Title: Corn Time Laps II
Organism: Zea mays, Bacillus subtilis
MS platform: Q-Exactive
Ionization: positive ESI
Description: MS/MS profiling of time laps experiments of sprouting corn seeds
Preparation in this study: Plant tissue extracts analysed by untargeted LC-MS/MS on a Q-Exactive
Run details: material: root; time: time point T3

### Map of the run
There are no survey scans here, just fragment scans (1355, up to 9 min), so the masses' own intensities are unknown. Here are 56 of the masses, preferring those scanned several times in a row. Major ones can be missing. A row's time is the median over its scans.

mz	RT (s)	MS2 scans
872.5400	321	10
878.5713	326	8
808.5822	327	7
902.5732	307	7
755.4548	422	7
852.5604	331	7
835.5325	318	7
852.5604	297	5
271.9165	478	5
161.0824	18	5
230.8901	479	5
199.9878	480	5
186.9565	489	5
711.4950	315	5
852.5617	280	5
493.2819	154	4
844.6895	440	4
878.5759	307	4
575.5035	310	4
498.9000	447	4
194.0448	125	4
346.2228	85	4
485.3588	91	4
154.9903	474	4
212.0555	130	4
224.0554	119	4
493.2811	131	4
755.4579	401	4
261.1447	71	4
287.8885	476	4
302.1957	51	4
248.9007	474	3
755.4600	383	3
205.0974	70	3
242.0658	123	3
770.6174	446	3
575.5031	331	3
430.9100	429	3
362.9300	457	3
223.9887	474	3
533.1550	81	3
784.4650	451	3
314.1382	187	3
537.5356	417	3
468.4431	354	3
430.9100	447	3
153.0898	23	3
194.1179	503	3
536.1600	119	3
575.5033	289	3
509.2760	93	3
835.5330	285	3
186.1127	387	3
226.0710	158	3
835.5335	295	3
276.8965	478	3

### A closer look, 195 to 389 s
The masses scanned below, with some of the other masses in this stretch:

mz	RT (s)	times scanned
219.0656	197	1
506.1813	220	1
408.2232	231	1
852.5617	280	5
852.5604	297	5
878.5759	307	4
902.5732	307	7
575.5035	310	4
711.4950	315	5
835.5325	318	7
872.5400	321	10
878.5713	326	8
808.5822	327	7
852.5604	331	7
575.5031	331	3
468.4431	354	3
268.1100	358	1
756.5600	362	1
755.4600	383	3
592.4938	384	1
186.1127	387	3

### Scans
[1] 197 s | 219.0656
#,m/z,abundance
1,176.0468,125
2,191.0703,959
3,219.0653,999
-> Ion C12H11O4+, likely [M+H]+ of C12H10O4; structure open.
Structure candidates for C12H10O4 [M+H]+, most likely first: 4-hydroxy-7-methoxy-3-methylnaphthalene-1,2-dione, COc1ccc2c(c1)C(=O)C(=O)C(C)=C2O (0.09); 5-hydroxy-2-methoxy-7-methylnaphthalene-1,4-dione, COC1=CC(=O)c2c(O)cc(C)cc2C1=O (0.05); 8-Hydroxy-2-methoxy-6-methyl-1,4-naphthoquinone, COC1=CC(=O)c2cc(C)cc(O)c2C1=O (0.04); something else (0.82)
Peak assignments: 176.0468 C10H8O3+•; 191.0703 C11H11O3+ loss of CO; 219.0653 precursor

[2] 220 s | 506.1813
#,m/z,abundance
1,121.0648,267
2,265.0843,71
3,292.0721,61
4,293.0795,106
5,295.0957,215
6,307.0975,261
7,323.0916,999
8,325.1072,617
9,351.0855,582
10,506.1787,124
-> Composition C28H28NO8+; not identified further.
Peak assignments: 121.0648 C8H9O+; 293.0795 C18H13O4+; 295.0957 C18H15O4+; 307.0975 C19H15O4+ loss of C9H13NO4; 323.0916 C19H15O5+ loss of C9H13NO3; 325.1072 C19H17O5+ loss of C9H11NO3; 351.0855 C20H15O6+ loss of C8H13NO2; 506.1787 precursor

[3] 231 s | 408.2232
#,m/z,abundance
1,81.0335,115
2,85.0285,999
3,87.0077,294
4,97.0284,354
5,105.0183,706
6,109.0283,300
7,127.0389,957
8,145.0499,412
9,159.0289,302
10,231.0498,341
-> Ion C18H34NO9+, likely [M+NH4]+ of C18H30O9; structure open.
Peak assignments: 81.0335 C5H5O+; 85.0285 C4H5O2+; 87.0077 C3H3O3+; 97.0284 C5H5O2+; 105.0183 C3H5O4+; 109.0283 C6H5O2+; 127.0389 C6H7O3+; 145.0499 C6H9O4+; 159.0289 C6H7O5+

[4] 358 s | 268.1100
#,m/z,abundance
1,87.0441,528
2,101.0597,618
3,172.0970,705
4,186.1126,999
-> Fragments with one fitting formula: 101.0597 C5H9O2+, 87.0441 C4H7O2+. Tentative formulas, best first: C13H19NO3P+, score 0.45. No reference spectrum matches.

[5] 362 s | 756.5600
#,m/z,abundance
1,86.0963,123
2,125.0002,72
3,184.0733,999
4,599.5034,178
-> Fragments with one fitting formula: 86.0963 C5H12N+. Tentative formulas, best first: C40H79NNaO10+, score 0.59. The first would be C40H79NO10 as [M+Na]+. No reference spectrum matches.

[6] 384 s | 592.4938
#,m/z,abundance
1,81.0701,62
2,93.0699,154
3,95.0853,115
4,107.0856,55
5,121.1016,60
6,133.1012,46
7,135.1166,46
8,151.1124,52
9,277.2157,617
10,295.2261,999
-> Ion C36H66NO5+, likely [M+NH4]+ of C36H62O5; structure open.
Peak assignments: 81.0701 C6H9+; 93.0699 C7H9+; 95.0853 C7H11+; 107.0856 C8H11+; 121.1016 C9H13+; 133.1012 C10H13+; 135.1166 C10H15+; 151.1124 C10H15O+; 277.2157 C18H29O2+; 295.2261 C18H31O3+

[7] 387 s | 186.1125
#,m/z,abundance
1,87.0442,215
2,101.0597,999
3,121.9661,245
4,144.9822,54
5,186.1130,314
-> Composition C9H16NO3+; not identified further. This scan alone may not settle the call.
Peak assignments: 87.0442 C4H7O2+ loss of C5H9NO; 101.0597 C5H9O2+ loss of C4H7NO; 186.1130 precursor

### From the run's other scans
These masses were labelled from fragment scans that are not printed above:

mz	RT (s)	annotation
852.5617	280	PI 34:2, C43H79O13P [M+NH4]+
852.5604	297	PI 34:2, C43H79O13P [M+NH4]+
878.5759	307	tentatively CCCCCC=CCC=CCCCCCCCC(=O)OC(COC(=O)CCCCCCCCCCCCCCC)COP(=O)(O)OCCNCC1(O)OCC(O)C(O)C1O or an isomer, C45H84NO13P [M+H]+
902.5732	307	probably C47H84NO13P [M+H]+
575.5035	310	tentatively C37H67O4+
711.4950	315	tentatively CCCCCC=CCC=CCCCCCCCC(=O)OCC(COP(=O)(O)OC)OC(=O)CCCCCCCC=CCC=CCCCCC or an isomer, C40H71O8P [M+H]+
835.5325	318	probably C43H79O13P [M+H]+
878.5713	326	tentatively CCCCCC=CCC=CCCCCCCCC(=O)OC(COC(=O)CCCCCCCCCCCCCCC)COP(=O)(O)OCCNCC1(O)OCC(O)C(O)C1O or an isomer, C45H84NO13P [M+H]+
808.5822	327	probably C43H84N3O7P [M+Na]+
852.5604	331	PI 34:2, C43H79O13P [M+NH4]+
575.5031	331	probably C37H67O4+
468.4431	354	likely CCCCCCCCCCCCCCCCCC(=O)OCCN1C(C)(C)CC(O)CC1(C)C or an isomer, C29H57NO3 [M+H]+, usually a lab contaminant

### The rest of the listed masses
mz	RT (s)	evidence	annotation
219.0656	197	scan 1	probably C12H10O4 [M+H]+
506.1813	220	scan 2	C28H28NO8+
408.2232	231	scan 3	probably C18H30O9 [M+NH4]+
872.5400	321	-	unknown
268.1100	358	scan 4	unknown
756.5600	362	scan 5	unknown
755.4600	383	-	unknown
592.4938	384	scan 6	probably C36H62O5 [M+NH4]+
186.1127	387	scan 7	probably C9H16NO3+